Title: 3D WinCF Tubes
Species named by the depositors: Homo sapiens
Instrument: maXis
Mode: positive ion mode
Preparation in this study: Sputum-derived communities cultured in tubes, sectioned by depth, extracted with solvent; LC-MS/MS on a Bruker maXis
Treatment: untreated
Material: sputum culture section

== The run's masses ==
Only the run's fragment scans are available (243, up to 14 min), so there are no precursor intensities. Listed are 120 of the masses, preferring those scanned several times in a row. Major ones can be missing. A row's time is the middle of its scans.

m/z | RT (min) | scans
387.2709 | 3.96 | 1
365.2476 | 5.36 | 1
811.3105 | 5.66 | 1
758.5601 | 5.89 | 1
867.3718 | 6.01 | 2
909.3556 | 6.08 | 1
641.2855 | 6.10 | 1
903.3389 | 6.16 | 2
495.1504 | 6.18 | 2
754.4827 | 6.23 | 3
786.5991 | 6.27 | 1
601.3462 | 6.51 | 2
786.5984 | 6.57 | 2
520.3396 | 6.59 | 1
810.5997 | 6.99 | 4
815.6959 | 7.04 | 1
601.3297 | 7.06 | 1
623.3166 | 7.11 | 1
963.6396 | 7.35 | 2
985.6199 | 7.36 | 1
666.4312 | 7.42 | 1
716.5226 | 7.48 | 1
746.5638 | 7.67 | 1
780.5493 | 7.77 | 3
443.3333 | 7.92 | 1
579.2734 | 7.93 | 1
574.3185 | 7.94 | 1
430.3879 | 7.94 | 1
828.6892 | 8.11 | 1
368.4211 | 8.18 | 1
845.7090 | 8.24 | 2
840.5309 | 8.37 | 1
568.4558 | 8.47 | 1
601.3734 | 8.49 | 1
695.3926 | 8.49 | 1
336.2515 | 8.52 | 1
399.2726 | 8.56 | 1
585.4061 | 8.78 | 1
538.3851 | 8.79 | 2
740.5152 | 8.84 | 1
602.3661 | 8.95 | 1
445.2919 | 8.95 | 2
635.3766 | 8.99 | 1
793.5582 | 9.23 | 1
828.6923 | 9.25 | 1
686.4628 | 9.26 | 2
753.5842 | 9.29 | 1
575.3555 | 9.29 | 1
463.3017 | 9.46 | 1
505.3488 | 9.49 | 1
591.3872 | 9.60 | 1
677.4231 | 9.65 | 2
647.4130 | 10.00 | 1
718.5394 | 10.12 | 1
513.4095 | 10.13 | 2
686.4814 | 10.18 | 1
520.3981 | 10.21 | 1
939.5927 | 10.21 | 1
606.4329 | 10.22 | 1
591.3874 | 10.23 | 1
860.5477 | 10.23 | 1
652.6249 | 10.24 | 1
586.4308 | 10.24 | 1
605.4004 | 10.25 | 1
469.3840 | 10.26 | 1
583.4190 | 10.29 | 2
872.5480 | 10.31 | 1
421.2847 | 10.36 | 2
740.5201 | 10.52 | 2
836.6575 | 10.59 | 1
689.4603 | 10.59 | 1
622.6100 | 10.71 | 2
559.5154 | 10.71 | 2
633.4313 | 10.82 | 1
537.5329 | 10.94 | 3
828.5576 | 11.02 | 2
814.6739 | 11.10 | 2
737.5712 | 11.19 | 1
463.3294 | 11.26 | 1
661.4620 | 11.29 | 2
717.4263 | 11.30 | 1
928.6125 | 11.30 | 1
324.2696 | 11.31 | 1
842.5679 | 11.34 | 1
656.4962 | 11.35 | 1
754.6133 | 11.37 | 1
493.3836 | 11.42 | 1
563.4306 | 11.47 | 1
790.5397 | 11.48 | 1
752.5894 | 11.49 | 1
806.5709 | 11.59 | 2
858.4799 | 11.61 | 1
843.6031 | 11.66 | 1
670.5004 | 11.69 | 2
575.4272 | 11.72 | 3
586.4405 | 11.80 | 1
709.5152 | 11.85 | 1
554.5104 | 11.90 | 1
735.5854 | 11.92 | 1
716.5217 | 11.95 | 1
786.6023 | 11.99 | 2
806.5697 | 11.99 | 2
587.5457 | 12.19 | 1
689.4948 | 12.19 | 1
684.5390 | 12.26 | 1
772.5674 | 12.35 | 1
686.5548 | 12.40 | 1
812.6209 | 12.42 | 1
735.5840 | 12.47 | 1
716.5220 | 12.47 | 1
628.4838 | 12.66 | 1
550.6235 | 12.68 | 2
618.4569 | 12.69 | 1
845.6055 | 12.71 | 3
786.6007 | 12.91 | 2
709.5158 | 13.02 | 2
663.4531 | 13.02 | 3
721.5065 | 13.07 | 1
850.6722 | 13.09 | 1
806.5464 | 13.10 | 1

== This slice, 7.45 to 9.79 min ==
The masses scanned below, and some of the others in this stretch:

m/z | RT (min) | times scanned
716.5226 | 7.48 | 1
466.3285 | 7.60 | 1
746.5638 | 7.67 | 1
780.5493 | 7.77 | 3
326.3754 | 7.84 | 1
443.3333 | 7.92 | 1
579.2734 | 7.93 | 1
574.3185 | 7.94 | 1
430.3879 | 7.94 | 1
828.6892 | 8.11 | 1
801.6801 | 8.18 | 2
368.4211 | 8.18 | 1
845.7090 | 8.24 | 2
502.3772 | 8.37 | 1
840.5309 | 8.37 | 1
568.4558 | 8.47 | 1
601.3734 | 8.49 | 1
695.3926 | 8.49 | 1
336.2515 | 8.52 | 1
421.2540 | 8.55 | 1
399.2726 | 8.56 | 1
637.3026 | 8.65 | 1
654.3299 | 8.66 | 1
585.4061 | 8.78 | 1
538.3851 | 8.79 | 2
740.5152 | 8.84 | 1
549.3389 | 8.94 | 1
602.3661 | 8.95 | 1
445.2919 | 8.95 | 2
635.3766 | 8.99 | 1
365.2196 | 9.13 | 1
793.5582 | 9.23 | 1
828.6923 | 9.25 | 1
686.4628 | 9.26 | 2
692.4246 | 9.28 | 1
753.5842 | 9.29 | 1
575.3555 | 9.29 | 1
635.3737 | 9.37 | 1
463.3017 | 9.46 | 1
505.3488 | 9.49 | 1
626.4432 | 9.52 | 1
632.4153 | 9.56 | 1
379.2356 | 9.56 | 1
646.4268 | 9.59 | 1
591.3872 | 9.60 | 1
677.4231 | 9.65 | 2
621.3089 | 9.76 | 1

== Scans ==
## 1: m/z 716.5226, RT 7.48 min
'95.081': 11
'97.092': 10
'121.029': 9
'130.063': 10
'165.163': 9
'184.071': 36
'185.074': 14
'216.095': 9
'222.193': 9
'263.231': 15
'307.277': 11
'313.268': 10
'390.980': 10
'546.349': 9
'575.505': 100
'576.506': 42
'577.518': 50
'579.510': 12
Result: The ion is C39H75NO8P+. Class: Glycerophospholipids.
Annotated peaks:
121.029: C7H5O2+
165.163: C12H21+
546.349: C28H53NO7P+
575.505: C37H67O4+
577.518: C37H69O4+
579.510: C33H72O5P+

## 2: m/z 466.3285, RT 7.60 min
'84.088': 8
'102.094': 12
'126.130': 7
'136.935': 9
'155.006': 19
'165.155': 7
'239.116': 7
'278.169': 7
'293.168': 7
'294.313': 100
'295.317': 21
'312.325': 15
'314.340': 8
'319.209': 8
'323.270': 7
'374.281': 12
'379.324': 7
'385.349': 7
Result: Tentatively the lipid LPE O-18:1 (C23H48NO6P, [M+H]+).
Annotated peaks:
294.313: C20H40N+
312.325: C20H42NO+
314.340: C20H44NO+
323.270: C17H40O3P+
374.281: C20H41NO3P+

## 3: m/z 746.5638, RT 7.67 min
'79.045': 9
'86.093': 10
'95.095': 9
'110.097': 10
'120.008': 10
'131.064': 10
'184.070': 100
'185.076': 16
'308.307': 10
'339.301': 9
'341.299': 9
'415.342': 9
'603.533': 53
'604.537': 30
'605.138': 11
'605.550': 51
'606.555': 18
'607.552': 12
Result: Best ion formula, uncertain: C41H81NO8P+. Class: Glycerophospholipids.
Annotated peaks:
110.097: C7H12N+
339.301: C25H39+
415.342: C24H47O5+
603.533: C39H71O4+
604.537: C35H75NO4P+
605.550: C39H73O4+

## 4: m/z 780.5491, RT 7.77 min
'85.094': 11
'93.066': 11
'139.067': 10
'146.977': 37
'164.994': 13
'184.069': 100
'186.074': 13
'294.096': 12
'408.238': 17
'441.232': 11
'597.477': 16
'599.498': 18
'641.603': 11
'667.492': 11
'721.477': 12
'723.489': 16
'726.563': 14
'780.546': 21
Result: Best ion formula, uncertain: C44H79NO8P+. This scan alone may not settle the call.

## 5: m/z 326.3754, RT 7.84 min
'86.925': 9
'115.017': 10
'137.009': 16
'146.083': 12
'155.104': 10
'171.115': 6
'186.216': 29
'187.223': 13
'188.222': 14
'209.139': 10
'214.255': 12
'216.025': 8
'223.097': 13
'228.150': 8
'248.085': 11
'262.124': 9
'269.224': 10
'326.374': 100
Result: The ion is C22H48N+. This scan alone may not settle the call. Much of the strong signal is not assigned to this ion.

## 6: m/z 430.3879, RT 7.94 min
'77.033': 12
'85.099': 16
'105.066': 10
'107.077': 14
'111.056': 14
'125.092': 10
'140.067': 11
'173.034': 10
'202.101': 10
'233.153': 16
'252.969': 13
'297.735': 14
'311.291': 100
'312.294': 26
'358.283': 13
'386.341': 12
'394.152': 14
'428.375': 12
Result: Best ion formula, uncertain: C25H52NO4+.

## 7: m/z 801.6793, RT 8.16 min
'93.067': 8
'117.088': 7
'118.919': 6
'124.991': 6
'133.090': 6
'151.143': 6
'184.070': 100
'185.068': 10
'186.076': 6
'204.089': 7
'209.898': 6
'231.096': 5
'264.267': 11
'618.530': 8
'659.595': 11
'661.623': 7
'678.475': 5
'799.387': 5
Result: Best ion formula, uncertain: C46H94N2O6P+.

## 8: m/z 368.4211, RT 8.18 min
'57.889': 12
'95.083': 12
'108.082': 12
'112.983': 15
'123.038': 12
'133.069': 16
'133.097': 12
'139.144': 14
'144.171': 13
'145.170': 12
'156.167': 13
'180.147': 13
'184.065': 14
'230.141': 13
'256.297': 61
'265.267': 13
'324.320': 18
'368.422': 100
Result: Small ions: 145.170 C8H21N2+.

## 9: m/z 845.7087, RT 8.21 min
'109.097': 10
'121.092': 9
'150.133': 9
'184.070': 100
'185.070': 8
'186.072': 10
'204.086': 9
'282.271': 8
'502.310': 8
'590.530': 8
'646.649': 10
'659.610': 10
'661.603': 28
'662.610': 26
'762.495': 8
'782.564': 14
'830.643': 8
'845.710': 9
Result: Best ion formula, uncertain: C48H98N2O7P+.

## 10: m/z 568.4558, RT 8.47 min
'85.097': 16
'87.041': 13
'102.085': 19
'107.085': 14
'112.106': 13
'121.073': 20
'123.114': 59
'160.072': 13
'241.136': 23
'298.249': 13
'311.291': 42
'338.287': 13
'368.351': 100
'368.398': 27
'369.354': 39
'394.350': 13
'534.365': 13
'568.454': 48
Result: Best ion formula, uncertain: C33H62NO6+.

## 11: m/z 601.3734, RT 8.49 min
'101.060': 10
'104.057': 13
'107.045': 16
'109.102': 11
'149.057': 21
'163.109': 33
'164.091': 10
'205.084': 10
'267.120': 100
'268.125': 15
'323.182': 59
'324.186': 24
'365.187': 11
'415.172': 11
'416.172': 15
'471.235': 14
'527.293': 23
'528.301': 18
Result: Ion C35H53O8+, likely [M+H]+ of C35H52O8; structure open. Class: Benzene and substituted derivatives. This scan alone may not settle the call.
Annotated peaks:
101.060: C5H9O2+
109.102: C8H13+
205.084: C12H13O3+
267.120: C14H19O5+
323.182: C18H27O5+
415.172: C23H27O7+
471.235: C27H35O7+

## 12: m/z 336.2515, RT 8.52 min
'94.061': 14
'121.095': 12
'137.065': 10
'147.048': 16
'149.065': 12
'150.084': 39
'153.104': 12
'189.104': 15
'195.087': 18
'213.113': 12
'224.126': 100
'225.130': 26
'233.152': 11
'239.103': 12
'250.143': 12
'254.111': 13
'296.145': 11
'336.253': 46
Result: The ion is C20H34NO3+. This scan alone may not settle the call. Much of the strong signal is not assigned to this ion.

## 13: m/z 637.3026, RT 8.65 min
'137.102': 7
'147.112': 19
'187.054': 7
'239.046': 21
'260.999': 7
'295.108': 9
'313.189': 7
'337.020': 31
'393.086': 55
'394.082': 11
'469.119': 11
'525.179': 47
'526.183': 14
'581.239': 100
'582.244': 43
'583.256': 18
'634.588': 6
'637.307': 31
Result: Best ion formula, uncertain: C33H51O8P2+.
Ranked candidates for C33H50O8P2 [M+H]+:
CC(C)(C)c1ccc(OP2(=O)OCC3(CO2)COP(=O)(Oc2ccc(C(C)(C)C)cc2C(C)(C)C)OC3)c(C(C)(C)C)c1 0.47
not listed 0.53
Annotated peaks:
313.189: C17H30O3P+
393.086: C15H23O8P2+
469.119: C21H27O8P2+
525.179: C25H35O8P2+
581.239: C29H43O8P2+
583.256: C29H45O8P2+
637.307: precursor

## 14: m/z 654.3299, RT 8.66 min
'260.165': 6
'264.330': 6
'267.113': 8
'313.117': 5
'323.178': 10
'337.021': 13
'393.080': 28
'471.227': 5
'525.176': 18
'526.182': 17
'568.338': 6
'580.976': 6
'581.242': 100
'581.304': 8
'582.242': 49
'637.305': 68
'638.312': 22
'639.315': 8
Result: Best ion formula, uncertain: C33H54NO8P2+. This spectrum alone may not be enough to confirm it.
Ranked candidates for C33H50O8P2 [M+NH4]+:
CC(C)(C)c1ccc(OP2(=O)OCC3(CO2)COP(=O)(Oc2ccc(C(C)(C)C)cc2C(C)(C)C)OC3)c(C(C)(C)C)c1 0.30
not listed 0.70
Annotated peaks:
260.165: C16H22NO2+
267.113: C14H20O3P+
313.117: C15H22O5P+
525.176: C25H35O8P2+
581.242: C29H43O8P2+
637.305: C33H51O8P2+

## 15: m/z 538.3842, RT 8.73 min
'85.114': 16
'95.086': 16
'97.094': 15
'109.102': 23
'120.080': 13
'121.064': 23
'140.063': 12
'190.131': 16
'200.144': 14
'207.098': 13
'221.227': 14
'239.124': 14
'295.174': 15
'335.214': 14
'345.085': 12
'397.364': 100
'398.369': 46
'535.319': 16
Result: lysophosphatidylethanolamine; LPE 22:0; C27H56NO7P; [M+H]+. The spectrum gives chain length, not branching or attachment site.
Annotated peaks:
95.086: C7H11+
109.102: C8H13+
120.080: C8H10N+
121.064: C8H9O+
200.144: C14H18N+
221.227: C16H29+
397.364: C25H49O3+

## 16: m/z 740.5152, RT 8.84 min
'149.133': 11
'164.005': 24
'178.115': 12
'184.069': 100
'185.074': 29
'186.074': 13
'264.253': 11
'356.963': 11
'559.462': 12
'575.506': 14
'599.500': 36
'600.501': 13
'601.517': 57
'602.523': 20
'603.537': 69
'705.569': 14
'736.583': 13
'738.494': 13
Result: The ion is C41H75NO8P+. This scan alone may not settle the call.

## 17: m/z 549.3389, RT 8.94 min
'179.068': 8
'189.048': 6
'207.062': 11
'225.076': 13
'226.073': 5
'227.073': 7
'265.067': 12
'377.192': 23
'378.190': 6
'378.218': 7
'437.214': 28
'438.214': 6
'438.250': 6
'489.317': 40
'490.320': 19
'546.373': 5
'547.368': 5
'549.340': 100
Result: Best ion formula, uncertain: C29H50NaO8+.
Annotated peaks:
179.068: C8H12NaO3+
207.062: C9H12NaO4+
225.076: C11H13O5+
377.192: C19H30NaO6+
437.214: C21H34NaO8+
489.317: C27H46NaO6+
549.340: precursor

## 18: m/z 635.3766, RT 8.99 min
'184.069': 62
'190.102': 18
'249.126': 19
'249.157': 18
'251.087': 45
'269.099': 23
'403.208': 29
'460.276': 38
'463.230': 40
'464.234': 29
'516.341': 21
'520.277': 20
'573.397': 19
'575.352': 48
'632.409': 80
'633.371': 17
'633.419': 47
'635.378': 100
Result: Ion C33H56NaO10+, likely [M+Na]+ of C33H56O10; structure open. This scan alone may not settle the call.
Annotated peaks:
251.087: C11H16NaO5+
403.208: C21H32NaO6+
463.230: C23H36NaO8+
575.352: C31H52NaO8+
635.378: precursor

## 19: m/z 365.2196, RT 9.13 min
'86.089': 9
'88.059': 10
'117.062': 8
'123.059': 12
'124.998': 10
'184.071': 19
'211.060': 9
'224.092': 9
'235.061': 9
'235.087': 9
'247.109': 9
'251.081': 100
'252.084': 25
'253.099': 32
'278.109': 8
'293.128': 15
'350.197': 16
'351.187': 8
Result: Ion C23H29N2O2+, likely [M+H]+ of C23H28N2O2; structure open. This scan alone may not settle the call.
Ranked candidates for C23H28N2O2 [M+H]+:
1-(butylamino)-4-(3-methylbutylamino)anthracene-9,10-dione, CCCCNc1ccc(NCCC(C)C)c2c1C(=O)c1ccccc1C2=O 0.06
1-(2-ethylhexylamino)-4-(methylamino)anthracene-9,10-dione, CCCCC(CC)CNc1ccc(NC)c2c1C(=O)c1ccccc1C2=O 0.04
CCCCNc1ccc(N(C)CCCC)c2c1C(=O)c1ccccc1C2=O (in silico) 0.04
not listed 0.86
Annotated peaks:
235.087: C15H11N2O+
247.109: C18H15O+
251.081: C15H11N2O2+
293.128: C18H17N2O2+

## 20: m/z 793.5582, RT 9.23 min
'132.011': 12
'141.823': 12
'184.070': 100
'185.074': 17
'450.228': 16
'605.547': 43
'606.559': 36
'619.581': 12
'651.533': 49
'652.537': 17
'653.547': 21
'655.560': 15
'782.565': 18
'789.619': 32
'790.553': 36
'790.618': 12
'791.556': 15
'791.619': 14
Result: Best ion formula, uncertain: C45H79NO8P+. The selected precursor is its M+1 isotope peak.

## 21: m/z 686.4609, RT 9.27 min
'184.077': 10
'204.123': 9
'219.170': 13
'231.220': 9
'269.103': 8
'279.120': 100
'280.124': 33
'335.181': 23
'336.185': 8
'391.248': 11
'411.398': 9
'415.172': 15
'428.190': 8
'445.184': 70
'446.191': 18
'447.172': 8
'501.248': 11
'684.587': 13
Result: Ion C40H64NO8+, likely [M+NH4]+ of C40H60O8; structure open. Class: Benzene and substituted derivatives. This scan alone may not settle the call.
Annotated peaks:
204.123: C9H18NO4+
269.103: C13H17O6+
279.120: C15H19O5+
335.181: C26H23+
391.248: C23H35O5+
411.398: C30H51+
415.172: C23H27O7+
445.184: C24H29O8+
501.248: C28H37O8+

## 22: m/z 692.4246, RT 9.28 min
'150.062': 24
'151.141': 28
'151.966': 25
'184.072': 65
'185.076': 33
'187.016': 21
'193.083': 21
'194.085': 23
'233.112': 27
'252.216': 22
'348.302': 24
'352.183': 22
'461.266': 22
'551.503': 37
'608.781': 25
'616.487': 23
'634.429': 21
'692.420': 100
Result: Lipid: PC 30:7 (C38H62NO8P, [M+H]+). Only the total of carbons and double bonds is known.
Annotated peaks:
461.266: C23H42O7P+
692.420: precursor

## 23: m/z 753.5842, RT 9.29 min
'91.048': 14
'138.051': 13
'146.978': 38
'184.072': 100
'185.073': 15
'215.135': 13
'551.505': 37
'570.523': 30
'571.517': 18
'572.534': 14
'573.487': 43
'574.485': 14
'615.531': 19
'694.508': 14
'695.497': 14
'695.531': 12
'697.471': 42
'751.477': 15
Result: Mass differences fit C3H9N to 694.508.

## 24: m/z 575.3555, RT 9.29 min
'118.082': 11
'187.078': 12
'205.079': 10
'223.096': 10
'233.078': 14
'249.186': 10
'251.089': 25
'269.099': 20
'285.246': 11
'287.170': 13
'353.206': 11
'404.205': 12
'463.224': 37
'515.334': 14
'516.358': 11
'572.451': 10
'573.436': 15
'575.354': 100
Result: Mass differences fit C2H4O2 to 515.334.

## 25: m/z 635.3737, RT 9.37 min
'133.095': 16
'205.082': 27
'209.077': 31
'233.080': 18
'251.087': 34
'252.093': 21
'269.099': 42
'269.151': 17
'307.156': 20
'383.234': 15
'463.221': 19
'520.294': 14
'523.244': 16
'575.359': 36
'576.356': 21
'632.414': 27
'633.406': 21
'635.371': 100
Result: Best ion formula, uncertain: C33H56NaO10+. Another ion of the same compound would help confirm this.
Annotated peaks:
205.082: C10H14NaO3+
209.077: C9H14NaO4+
251.087: C11H16NaO5+
575.359: C33H51O8+
635.371: precursor

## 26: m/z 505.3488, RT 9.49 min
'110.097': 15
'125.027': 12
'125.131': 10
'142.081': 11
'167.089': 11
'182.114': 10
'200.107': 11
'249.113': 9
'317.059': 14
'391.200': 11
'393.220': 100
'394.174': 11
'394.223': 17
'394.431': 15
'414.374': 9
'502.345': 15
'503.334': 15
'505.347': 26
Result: Small ions: 125.131 C9H17+, 110.097 C7H12N+.

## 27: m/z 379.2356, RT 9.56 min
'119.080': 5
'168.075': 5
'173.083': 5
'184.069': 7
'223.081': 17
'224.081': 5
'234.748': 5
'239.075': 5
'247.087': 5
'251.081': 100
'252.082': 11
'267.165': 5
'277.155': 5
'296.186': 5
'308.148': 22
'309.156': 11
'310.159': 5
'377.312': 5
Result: Ion C24H31N2O2+, likely [M+H]+ of C24H30N2O2; structure open. Class: Anthracenes.
Ranked candidates for C24H30N2O2 [M+H]+:
1,4-bis(pentylamino)anthracene-9,10-dione, CCCCCNc1ccc(NCCCCC)c2c1C(=O)c1ccccc1C2=O 0.37
CCCCCNc1ccc(NCCC(C)C)c2c1C(=O)c1ccccc1C2=O (in silico) 0.05
not listed 0.58
Annotated peaks:
119.080: C4H11N2O2+
251.081: C15H11N2O2+

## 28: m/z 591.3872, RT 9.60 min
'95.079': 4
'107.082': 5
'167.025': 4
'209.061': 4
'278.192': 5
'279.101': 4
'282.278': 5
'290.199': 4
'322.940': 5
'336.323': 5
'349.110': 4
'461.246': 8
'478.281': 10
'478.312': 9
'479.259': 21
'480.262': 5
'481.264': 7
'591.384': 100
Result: Best ion formula, uncertain: C34H55O8+. This scan alone may not settle the call.

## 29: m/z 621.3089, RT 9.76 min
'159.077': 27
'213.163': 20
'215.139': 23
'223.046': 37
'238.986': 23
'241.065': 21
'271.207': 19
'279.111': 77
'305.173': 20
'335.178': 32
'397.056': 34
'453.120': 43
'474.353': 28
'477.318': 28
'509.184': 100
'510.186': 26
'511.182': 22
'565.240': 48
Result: Ion C33H51O7P2+, likely [M+H]+ of C33H50O7P2; structure open. This scan alone may not settle the call.
Ranked candidates for C33H50O7P2 [M+H]+:
CC(C)(C)c1ccc(OP2OCC3(CO2)COP(=O)(Oc2ccc(C(C)(C)C)cc2C(C)(C)C)OC3)c(C(C)(C)C)c1 0.40
not listed 0.60
Annotated peaks:
213.163: C16H21+
238.986: C6H9O6P2+
271.207: C19H27O+
305.173: C18H25O4+
397.056: C17H19O7P2+
453.120: C21H27O7P2+
509.184: C25H35O7P2+

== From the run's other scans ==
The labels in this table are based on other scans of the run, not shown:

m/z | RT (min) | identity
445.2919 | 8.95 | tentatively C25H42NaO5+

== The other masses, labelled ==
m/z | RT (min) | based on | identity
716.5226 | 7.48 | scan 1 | C39H75NO8P+
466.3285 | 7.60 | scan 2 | tentatively LPE O-18:1, C23H48NO6P [M+H]+
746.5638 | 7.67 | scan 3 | tentatively C41H81NO8P+
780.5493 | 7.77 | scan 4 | tentatively C44H79NO8P+
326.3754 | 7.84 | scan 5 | probably C22H48N+ (the spectrum may be mixed)
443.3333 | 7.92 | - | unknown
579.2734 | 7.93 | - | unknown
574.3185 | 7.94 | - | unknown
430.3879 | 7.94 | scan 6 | tentatively C25H52NO4+
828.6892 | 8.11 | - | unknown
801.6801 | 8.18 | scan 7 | tentatively C46H94N2O6P+
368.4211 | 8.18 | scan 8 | unknown
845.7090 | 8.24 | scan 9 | tentatively C48H98N2O7P+
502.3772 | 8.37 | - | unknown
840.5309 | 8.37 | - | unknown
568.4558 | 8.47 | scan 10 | tentatively C33H62NO6+
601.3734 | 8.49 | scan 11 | probably C35H52O8 [M+H]+
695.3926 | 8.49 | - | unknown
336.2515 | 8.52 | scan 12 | probably C20H34NO3+ (the spectrum may be mixed)
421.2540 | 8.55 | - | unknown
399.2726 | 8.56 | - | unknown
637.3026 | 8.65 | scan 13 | tentatively C33H51O8P2+
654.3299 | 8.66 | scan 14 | tentatively C33H54NO8P2+
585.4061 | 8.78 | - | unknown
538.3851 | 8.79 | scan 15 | LPE 22:0, C27H56NO7P [M+H]+
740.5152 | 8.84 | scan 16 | probably C41H75NO8P+
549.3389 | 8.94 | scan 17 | tentatively C29H50NaO8+
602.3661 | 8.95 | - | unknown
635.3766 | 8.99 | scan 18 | probably C33H56O10 [M+Na]+
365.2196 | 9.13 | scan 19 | probably C23H28N2O2 [M+H]+
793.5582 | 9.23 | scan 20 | perhaps an isotope peak of C45H79NO8P+
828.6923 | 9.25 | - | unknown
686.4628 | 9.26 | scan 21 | probably C40H60O8 [M+NH4]+
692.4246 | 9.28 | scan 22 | PC 30:7, C38H62NO8P [M+H]+
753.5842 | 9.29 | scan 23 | unknown
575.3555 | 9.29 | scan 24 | unknown
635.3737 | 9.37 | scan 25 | tentatively C33H56NaO10+
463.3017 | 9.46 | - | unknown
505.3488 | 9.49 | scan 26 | unknown
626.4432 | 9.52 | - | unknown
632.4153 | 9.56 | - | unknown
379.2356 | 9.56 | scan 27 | probably C24H30N2O2 [M+H]+
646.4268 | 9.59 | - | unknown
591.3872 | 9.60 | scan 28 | tentatively C34H55O8+
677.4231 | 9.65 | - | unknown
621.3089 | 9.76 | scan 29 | probably C33H50O7P2 [M+H]+